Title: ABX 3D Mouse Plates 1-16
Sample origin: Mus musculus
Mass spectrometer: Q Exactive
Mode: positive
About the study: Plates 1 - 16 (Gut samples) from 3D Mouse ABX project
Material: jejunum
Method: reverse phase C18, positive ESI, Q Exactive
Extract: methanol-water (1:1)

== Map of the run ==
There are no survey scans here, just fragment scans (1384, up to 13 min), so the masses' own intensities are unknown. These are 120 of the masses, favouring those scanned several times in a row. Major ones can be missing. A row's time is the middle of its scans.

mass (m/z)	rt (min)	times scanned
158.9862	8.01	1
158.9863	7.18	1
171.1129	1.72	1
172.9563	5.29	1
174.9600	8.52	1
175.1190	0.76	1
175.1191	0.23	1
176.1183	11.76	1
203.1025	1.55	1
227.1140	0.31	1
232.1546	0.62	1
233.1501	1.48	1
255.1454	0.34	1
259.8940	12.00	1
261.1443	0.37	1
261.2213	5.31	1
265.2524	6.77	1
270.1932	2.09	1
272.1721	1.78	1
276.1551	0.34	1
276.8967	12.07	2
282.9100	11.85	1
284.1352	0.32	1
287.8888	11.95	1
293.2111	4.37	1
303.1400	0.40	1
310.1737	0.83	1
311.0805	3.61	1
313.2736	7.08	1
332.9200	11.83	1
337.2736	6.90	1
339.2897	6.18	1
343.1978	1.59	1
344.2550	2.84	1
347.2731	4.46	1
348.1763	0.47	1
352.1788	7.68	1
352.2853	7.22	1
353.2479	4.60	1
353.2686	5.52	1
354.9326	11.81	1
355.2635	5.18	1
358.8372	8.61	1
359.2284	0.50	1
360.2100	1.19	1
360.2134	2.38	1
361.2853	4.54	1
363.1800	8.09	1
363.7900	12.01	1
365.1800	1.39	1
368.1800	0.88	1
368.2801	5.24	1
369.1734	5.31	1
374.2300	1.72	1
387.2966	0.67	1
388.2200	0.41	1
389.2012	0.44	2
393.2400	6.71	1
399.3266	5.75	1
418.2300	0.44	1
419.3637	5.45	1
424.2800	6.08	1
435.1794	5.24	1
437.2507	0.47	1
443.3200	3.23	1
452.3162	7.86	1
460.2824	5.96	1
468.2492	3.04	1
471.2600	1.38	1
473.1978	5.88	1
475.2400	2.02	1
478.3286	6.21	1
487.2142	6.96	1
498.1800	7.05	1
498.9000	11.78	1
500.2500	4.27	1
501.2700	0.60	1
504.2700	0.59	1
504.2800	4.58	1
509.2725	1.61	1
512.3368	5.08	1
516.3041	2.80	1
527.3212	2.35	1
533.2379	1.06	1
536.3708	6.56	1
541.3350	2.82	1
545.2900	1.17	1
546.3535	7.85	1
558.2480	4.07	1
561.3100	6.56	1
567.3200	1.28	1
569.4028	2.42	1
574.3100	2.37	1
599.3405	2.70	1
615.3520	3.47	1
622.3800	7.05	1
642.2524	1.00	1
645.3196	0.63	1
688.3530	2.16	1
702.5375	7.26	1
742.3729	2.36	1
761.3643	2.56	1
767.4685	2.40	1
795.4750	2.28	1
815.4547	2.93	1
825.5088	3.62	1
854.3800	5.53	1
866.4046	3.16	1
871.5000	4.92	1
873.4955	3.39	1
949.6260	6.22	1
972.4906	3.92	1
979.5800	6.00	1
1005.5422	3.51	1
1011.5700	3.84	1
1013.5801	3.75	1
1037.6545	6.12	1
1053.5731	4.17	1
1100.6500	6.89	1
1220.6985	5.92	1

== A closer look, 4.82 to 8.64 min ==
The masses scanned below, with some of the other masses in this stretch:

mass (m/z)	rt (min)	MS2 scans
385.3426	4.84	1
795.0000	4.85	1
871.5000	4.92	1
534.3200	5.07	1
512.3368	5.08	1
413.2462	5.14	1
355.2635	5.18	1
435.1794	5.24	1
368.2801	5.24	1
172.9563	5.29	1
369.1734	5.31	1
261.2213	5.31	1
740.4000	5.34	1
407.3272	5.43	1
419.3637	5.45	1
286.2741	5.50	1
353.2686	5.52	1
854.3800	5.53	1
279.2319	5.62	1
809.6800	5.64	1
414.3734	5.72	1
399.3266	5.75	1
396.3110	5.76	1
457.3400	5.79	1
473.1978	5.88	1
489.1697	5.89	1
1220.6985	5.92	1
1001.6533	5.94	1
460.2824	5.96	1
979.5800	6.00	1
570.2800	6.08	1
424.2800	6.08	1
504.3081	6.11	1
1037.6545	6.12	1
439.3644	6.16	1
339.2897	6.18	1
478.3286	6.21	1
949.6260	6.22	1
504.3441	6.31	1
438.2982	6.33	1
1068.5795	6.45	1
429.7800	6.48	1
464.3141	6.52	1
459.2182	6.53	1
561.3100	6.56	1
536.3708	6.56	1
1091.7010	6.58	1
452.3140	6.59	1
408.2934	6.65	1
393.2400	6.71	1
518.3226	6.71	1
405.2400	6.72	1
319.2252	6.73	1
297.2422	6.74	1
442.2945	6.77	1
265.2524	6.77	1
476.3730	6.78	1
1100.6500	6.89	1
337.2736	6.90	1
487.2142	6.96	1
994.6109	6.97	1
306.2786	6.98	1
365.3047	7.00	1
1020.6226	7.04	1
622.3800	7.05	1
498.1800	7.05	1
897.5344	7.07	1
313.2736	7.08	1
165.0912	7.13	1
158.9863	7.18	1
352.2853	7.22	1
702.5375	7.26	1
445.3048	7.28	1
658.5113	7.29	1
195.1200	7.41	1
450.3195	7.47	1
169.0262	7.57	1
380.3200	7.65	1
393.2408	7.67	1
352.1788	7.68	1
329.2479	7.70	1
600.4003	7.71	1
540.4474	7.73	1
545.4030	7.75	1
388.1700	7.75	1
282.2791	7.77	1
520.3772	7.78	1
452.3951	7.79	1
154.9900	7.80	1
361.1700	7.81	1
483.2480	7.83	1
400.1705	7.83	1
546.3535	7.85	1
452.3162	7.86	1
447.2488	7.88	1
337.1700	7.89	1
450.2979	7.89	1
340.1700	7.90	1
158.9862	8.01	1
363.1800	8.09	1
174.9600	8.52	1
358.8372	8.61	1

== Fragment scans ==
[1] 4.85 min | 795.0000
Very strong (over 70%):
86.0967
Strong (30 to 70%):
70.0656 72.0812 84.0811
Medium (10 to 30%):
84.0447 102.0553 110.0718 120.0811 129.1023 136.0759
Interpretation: By mass alone: 136.0759 C8H10NO+, 120.0811 C8H10N+, 110.0718 C5H8N3+, 102.0553 C4H8NO2+, 86.0967 C5H12N+, 84.0811 C5H10N+, 84.0447 C4H6NO+, 72.0812 C4H10N+, 70.0656 C4H8N+. No formula scored well. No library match.

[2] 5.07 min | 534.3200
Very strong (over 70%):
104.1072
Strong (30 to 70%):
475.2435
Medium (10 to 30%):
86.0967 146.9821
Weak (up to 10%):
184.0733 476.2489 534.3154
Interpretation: Tentatively the lipid LPC 16:0;O (C24H50NO8P, [M+Na]+).
Annotated peaks: 86.0967 = C5H12N+ | 104.1072 = C5H14NO+ | 146.9821 = C2H5NaO4P+ | 475.2435 = C21H41NaO8P+ (loss of C3H9N) | 534.3154 = precursor

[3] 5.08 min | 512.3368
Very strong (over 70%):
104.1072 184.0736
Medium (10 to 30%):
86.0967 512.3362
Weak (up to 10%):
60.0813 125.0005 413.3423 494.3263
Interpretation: Elutes with scan 2, and the two masses fit one molecule, C24H50NO8P, as [M+Na]+ there and [M+H]+ here. That would make the ion C24H51NO8P+.
Annotated peaks: 60.0813 = C3H10N+ | 86.0967 = C5H12N+ | 104.1072 = C5H14NO+ | 125.0005 = C2H6O4P+ | 184.0736 = C5H15NO4P+ | 494.3263 = C24H49NO7P+ (loss of H2O) | 512.3362 = precursor

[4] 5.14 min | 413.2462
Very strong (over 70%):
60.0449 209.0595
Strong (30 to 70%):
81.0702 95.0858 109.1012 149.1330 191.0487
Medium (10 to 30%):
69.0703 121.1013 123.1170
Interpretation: Ion C21H37N2O4S+, likely [M+H]+ of C21H36N2O4S; structure open.
Annotated peaks: 60.0449 = C2H6NO+ | 69.0703 = C5H9+ | 81.0702 = C6H9+ | 95.0858 = C7H11+ | 109.1012 = C8H13+ | 121.1013 = C9H13+ | 123.1170 = C9H15+ | 149.1330 = C11H17+
Chance of each structure for C21H36N2O4S [M+H]+: 21% CC(C)=CCCC(C)=CCCC(C)=CCSCC(NC(=O)C(N)CO)C(=O)O (in silico) | 79% none of these

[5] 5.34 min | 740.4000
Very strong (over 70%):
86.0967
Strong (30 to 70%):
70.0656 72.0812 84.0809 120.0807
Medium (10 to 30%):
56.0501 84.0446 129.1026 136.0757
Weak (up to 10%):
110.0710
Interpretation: By mass alone: 136.0757 C8H10NO+, 120.0807 C8H10N+, 110.0710 C5H8N3+, 86.0967 C5H12N+, 84.0809 C5H10N+, 84.0446 C4H6NO+, 72.0812 C4H10N+, 70.0656 C4H8N+, 56.0501 C3H6N+. No formula scored well. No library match.

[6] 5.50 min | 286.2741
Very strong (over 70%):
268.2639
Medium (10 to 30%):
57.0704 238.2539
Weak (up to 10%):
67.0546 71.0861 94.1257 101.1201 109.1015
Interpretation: Ion C17H36NO2+, likely [M+H]+ of C17H35NO2; structure open.
Annotated peaks: 57.0704 = C4H9+ | 67.0546 = C5H7+ | 71.0861 = C5H11+ | 109.1015 = C8H13+ | 238.2539 = C16H32N+ (loss of CH4O2) | 268.2639 = C17H34NO+ (loss of H2O)

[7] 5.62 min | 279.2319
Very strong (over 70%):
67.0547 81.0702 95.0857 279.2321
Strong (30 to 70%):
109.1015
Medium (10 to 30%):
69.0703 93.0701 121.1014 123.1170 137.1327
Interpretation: Lipid FA 18:2;O (C18H32O3, [M+H-H2O]+), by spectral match.
Annotated peaks: 67.0547 = C5H7+ | 69.0703 = C5H9+ | 81.0702 = C6H9+ | 93.0701 = C7H9+ | 95.0857 = C7H11+ | 109.1015 = C8H13+ | 121.1014 = C9H13+ | 123.1170 = C9H15+ | 137.1327 = C10H17+ | 279.2321 = precursor

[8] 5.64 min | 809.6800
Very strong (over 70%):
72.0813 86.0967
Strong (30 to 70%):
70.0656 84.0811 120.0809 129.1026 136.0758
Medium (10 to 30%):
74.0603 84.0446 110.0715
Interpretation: By mass alone: 136.0758 C8H10NO+, 120.0809 C8H10N+, 110.0715 C5H8N3+, 86.0967 C5H12N+, 84.0811 C5H10N+, 84.0446 C4H6NO+, 74.0603 C3H8NO+, 72.0813 C4H10N+, 70.0656 C4H8N+. No formula scored well. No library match.

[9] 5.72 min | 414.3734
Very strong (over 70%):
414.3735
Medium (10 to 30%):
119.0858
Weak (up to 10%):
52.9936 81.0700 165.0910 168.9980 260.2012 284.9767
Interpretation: Ion formula C28H48NO+; adduct and structure open.
Annotated peaks: 81.0700 = C6H9+ | 119.0858 = C9H11+ | 260.2012 = C17H26NO+ | 414.3735 = precursor

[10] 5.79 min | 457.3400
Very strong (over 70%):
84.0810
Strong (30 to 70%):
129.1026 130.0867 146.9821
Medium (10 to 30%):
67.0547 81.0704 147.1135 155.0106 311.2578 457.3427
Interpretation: Ion C28H45N2O3+, likely [M+H]+ of C28H44N2O3; structure open. Class: Fatty Acyls.
Annotated peaks: 67.0547 = C5H7+ | 81.0704 = C6H9+ | 84.0810 = C5H10N+ | 130.0867 = C6H12NO2+ | 147.1135 = C6H15N2O2+ | 311.2578 = C19H35O3+ | 457.3427 = precursor

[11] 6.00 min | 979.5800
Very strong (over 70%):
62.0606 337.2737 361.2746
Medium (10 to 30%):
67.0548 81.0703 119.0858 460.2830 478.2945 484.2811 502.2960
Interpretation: By mass alone: 119.0858 C9H11+, 81.0703 C6H9+, 67.0548 C5H7+, 62.0606 C2H8NO+. No formula scored well. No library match.

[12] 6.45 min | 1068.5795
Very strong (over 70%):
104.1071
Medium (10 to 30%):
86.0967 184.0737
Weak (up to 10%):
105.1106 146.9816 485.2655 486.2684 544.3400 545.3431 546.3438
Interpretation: By mass alone: 104.1071 C5H14NO+, 86.0967 C5H12N+. No formula scored well. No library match.

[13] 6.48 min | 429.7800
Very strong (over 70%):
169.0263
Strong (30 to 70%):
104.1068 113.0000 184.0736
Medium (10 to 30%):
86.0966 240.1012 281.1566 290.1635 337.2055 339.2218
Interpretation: By mass alone: 104.1068 C5H14NO+, 86.0966 C5H12N+. No formula scored well. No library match.

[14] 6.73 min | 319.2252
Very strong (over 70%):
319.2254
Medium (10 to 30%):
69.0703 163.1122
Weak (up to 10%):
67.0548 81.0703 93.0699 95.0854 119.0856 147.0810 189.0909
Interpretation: Ion formula C18H32NaO3+; adduct and structure open. This ion alone may not settle the call.
Annotated peaks: 67.0548 = C5H7+ | 69.0703 = C5H9+ | 81.0703 = C6H9+ | 93.0699 = C7H9+ | 95.0854 = C7H11+ | 119.0856 = C9H11+ | 147.0810 = C10H11O+ | 163.1122 = C11H15O+ | 319.2254 = precursor

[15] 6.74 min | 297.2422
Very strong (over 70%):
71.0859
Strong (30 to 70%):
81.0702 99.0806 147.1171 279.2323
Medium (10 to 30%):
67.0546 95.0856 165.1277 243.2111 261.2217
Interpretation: Tentatively the lipid FA 18:2;O (C18H32O3, [M+H]+).
Annotated peaks: 67.0546 = C5H7+ | 71.0859 = C5H11+ | 81.0702 = C6H9+ | 95.0856 = C7H11+ | 99.0806 = C6H11O+ | 147.1171 = C11H15+ | 165.1277 = C11H17O+ | 243.2111 = C18H27+ (loss of 3 H2O) | 261.2217 = C18H29O+ (loss of 2 H2O) | 279.2323 = C18H31O2+ (loss of H2O)

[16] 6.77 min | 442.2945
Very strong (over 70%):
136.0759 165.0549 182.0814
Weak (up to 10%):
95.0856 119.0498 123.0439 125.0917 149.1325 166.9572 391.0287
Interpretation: [M+H]+ of C27H39NO4. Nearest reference: FA 18:3 amide of tyrosine; the fit is partial. Double-bond position and branching are not determined.
Annotated peaks: 95.0856 = C7H11+ | 119.0498 = C8H7O+ | 123.0439 = C7H7O2+ | 136.0759 = C8H10NO+ | 149.1325 = C11H17+ | 165.0549 = C9H9O3+ | 182.0814 = C9H12NO3+

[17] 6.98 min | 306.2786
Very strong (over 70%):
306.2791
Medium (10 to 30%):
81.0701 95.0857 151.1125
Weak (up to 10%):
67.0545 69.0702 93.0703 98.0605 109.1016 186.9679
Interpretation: Ion formula C20H36NO+; adduct and structure open.
Annotated peaks: 67.0545 = C5H7+ | 69.0702 = C5H9+ | 81.0701 = C6H9+ | 93.0703 = C7H9+ | 95.0857 = C7H11+ | 98.0605 = C5H8NO+ | 109.1016 = C8H13+ | 151.1125 = C10H15O+ | 306.2791 = precursor

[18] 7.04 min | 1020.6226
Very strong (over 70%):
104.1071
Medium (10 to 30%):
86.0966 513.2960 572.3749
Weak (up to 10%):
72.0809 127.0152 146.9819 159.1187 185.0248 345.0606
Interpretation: By mass alone: 104.1071 C5H14NO+, 86.0966 C5H12N+, 72.0809 C4H10N+. No formula scored well. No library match.

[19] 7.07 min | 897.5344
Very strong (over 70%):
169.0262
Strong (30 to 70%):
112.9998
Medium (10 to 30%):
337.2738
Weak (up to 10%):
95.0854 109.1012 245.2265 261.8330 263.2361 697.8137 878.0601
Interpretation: By mass alone: 109.1012 C8H13+, 95.0854 C7H11+. No formula scored well. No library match.

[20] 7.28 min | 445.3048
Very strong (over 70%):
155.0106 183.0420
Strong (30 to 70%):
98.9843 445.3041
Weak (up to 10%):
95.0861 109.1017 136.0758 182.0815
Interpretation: By mass alone: 136.0758 C8H10NO+, 109.1017 C8H13+, 95.0861 C7H11+. Tentative formulas, best first: C22H47NaO5P+ 0.15. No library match.

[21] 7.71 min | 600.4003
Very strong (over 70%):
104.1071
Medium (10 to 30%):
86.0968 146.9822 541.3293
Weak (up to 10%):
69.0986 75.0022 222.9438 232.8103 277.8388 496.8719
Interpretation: Ion C30H60NNaO7P+, likely [M+Na]+ of C30H60NO7P; structure open. Class: Glycerophospholipids.
Annotated peaks: 86.0968 = C5H12N+ | 104.1071 = C5H14NO+ | 146.9822 = C2H5NaO4P+ | 541.3293 = C27H51NaO7P+ (loss of C3H9N)

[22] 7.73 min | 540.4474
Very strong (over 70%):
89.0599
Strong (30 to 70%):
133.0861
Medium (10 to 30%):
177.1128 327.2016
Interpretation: [M+NH4]+ of C28H58O8; a weak lead is CCCCCCCCCCCCCCOCCOCCOCCOCCOCCOCCOCCO or something close to it. Class: Organooxygen compounds.
Annotated peaks: 327.2016 = C14H31O8+

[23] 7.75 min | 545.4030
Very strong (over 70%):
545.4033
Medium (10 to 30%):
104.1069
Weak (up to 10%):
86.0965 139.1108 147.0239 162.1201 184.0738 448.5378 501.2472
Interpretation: Elutes with scan 22, and together they fit one molecule, C28H58O8, as [M+NH4]+ there and [M+Na]+ here. Going by this scan only: By mass alone: 104.1069 C5H14NO+, 86.0965 C5H12N+. No formula scored well. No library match.

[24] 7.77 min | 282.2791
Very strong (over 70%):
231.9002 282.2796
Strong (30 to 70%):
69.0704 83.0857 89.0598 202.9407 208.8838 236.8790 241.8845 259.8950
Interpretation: Ion formula C18H36NO+; adduct and structure open.

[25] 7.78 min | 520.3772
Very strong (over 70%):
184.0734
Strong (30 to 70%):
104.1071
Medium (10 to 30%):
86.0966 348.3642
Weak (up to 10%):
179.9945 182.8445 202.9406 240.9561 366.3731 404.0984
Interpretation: Ion formula C27H55NO6P+; adduct and structure open. Class: Glycerophospholipids.
Annotated peaks: 86.0966 = C5H12N+ | 104.1071 = C5H14NO+ | 184.0734 = C5H15NO4P+ | 348.3642 = C24H46N+ | 366.3731 = C24H48NO+

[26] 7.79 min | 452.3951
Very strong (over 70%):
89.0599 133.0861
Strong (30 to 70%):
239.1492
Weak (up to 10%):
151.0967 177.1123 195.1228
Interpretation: Likely CCCCCCCCCCCCCCOCCOCCOCCOCCOCCO or a close isomer (C24H50O6, [M+NH4]+).
Annotated peaks: 239.1492 = C10H23O6+

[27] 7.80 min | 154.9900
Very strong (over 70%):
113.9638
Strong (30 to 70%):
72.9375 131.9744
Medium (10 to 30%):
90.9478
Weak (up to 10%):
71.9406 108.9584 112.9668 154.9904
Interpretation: Reads as inorganic or metal-containing ion.

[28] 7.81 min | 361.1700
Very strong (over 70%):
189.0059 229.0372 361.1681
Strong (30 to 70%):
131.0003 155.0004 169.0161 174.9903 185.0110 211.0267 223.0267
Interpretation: Likely nickel adduct ion: NiC17H35O2S+.

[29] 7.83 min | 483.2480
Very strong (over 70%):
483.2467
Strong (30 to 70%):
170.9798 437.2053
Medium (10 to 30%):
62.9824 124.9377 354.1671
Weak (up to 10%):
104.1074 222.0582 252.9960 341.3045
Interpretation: Losses from the precursor: C2H6O to 437.2053. By mass alone: 104.1074 C5H14NO+. No formula scored well. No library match.

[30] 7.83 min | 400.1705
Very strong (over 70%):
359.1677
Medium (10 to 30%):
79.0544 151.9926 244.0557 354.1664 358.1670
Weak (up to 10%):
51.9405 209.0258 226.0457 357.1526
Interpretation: Losses from the precursor: CH2O2 to 354.1664. By mass alone: 79.0544 C6H7+. Tentative formulas, best first: C21H26N3O3S+ 0.14. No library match.

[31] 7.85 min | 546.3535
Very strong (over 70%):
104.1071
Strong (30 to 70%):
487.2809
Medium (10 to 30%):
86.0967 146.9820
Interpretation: Tentatively the lipid LPC 18:0 (C26H54NO7P, [M+Na]+).
Annotated peaks: 86.0967 = C5H12N+ | 104.1071 = C5H14NO+ | 146.9820 = C2H5NaO4P+ | 487.2809 = C23H45NaO7P+ (loss of C3H9N)

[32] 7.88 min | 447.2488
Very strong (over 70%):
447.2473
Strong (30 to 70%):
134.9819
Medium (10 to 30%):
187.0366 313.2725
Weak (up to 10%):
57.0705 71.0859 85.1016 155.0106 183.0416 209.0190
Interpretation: [M+Na]+ of C20H41O7P; a weak lead is CCCCCCCCCCCCCCCC(=O)OCC(O)COP(=O)(O)OC or something close to it. Class: Glycerophospholipids.
Annotated peaks: 57.0705 = C4H9+ | 71.0859 = C5H11+ | 85.1016 = C6H13+ | 134.9819 = CH5NaO4P+ | 209.0190 = C4H11NaO6P+ | 447.2473 = precursor

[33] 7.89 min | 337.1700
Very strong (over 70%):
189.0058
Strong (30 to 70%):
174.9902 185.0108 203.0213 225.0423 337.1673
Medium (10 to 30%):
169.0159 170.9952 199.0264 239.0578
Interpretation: Likely nickel adduct ion: NiC15H35O2S+.

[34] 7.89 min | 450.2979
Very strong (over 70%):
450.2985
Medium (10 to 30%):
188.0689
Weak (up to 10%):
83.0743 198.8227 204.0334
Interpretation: Tentatively the lipid FA 18:2 amide of phenylalanine (C27H41NO3, [M+Na]+). This ion alone may not settle the call.
Annotated peaks: 188.0689 = C9H11NNaO2+ | 450.2985 = precursor

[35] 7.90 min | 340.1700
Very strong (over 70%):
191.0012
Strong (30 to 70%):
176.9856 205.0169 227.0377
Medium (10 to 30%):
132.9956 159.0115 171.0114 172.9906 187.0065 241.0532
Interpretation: No formula scored well. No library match.

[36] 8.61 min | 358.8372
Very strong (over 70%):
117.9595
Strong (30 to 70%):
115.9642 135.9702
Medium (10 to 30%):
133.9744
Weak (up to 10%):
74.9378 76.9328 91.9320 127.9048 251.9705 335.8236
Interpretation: Reads as inorganic or metal-containing ion.

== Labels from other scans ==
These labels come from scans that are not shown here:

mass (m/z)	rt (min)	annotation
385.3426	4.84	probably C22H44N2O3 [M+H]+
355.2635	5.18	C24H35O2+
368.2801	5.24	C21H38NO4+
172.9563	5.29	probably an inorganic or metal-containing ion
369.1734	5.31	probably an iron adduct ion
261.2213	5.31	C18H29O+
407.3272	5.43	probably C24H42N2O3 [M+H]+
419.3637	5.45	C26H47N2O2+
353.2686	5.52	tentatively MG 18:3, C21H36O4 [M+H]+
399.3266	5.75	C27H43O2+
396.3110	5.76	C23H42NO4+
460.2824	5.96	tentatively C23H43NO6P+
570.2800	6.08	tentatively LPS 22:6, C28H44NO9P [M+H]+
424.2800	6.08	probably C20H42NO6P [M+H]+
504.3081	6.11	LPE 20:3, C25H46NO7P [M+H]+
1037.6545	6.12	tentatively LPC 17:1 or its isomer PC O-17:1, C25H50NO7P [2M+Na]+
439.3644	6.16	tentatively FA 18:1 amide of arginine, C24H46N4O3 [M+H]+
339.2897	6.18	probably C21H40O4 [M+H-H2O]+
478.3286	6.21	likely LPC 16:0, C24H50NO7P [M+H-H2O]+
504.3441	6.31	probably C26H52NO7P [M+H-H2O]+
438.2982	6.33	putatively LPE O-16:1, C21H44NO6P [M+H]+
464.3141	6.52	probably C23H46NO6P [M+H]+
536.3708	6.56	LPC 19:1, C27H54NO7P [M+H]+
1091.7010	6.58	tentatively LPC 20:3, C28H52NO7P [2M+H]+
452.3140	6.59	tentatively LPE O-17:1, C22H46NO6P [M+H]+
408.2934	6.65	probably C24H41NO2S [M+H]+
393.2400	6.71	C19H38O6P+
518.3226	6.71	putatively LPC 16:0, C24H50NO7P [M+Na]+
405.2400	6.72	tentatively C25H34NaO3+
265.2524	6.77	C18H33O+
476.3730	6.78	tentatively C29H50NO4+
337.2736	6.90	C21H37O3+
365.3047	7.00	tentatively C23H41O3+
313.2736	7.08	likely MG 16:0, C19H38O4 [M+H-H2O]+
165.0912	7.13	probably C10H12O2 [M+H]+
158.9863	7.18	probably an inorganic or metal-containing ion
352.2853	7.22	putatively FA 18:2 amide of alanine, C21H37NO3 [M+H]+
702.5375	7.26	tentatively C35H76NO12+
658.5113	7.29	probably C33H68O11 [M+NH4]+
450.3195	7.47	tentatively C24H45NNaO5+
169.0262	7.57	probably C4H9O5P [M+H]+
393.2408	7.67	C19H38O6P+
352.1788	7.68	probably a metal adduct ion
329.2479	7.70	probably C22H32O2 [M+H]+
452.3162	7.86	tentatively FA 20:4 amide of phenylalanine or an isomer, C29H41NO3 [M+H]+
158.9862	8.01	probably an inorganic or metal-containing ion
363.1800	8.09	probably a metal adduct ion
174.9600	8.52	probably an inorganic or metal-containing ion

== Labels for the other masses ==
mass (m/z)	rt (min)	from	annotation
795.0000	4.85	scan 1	unknown
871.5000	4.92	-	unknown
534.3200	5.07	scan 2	tentatively LPC 16:0;O, C24H50NO8P [M+Na]+
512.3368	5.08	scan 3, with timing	probably [M+H]+ of the molecule that gives 534.3200 (tentatively LPC 16:0;O)
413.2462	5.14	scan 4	probably C21H36N2O4S [M+H]+
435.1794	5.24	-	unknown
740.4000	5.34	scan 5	unknown
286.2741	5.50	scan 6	probably C17H35NO2 [M+H]+
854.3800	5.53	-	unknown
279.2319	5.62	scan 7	putatively FA 18:2;O, C18H32O3 [M+H-H2O]+
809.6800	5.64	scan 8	unknown
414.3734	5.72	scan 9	C28H48NO+
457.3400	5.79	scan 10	probably C28H44N2O3 [M+H]+
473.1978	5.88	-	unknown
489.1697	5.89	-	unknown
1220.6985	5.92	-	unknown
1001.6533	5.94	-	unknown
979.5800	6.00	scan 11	unknown
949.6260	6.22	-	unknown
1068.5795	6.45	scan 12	unknown
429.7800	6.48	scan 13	unknown
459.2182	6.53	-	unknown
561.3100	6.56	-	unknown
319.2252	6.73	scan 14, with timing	probably [M+Na]+ of the molecule that gives 297.2422 (tentatively FA 18:2;O)
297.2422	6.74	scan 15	tentatively FA 18:2;O, C18H32O3 [M+H]+
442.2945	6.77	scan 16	tentatively FA 18:3 amide of tyrosine or an isomer, C27H39NO4 [M+H]+
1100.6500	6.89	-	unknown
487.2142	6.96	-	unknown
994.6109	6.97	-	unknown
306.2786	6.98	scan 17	C20H36NO+
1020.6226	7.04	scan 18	unknown
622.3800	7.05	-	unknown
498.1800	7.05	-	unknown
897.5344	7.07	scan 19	unknown
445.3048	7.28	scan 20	unknown
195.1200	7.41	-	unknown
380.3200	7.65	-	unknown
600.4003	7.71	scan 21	probably C30H60NO7P [M+Na]+
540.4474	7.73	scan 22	tentatively CCCCCCCCCCCCCCOCCOCCOCCOCCOCCOCCOCCO or an isomer, C28H58O8 [M+NH4]+, usually a lab contaminant
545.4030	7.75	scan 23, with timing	probably [M+Na]+ of the molecule that gives 540.4474 (tentatively CCCCCCCCCCCCCCOCCOCCOCCOCCOCCOCCOCCO or an isomer), usually a lab contaminant
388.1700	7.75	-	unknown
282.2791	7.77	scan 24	probably C18H36NO+
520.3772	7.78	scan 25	C27H55NO6P+
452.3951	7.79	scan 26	likely CCCCCCCCCCCCCCOCCOCCOCCOCCOCCO or an isomer, C24H50O6 [M+NH4]+, usually a lab contaminant
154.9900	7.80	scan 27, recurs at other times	probably an inorganic or metal-containing ion (perhaps background, or a peak's tail)
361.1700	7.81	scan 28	probably a nickel adduct ion
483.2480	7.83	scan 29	unknown
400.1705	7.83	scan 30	unknown
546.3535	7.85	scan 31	tentatively LPC 18:0, C26H54NO7P [M+Na]+
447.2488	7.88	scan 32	tentatively CCCCCCCCCCCCCCCC(=O)OCC(O)COP(=O)(O)OC or an isomer, C20H41O7P [M+Na]+
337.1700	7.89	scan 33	probably a nickel adduct ion
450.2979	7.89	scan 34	tentatively FA 18:2 amide of phenylalanine, C27H41NO3 [M+Na]+
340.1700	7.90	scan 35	unknown
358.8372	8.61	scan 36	probably an inorganic or metal-containing ion

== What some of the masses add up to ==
- At 5.07 min, 2 masses probably come from one molecule, tentatively LPC 16:0;O (C24H50NO8P): 534.3200 [M+Na]+ and 512.3368 [M+H]+.
- At 6.74 min, 2 masses probably come from one molecule, tentatively FA 18:2;O (C18H32O3): 297.2422 [M+H]+ and 319.2252 [M+Na]+.
- At 7.73 min, 2 masses probably come from one molecule, tentatively CCCCCCCCCCCCCCOCCOCCOCCOCCOCCOCCOCCO or an isomer (C28H58O8), usually a lab contaminant: 540.4474 [M+NH4]+ and 545.4030 [M+Na]+.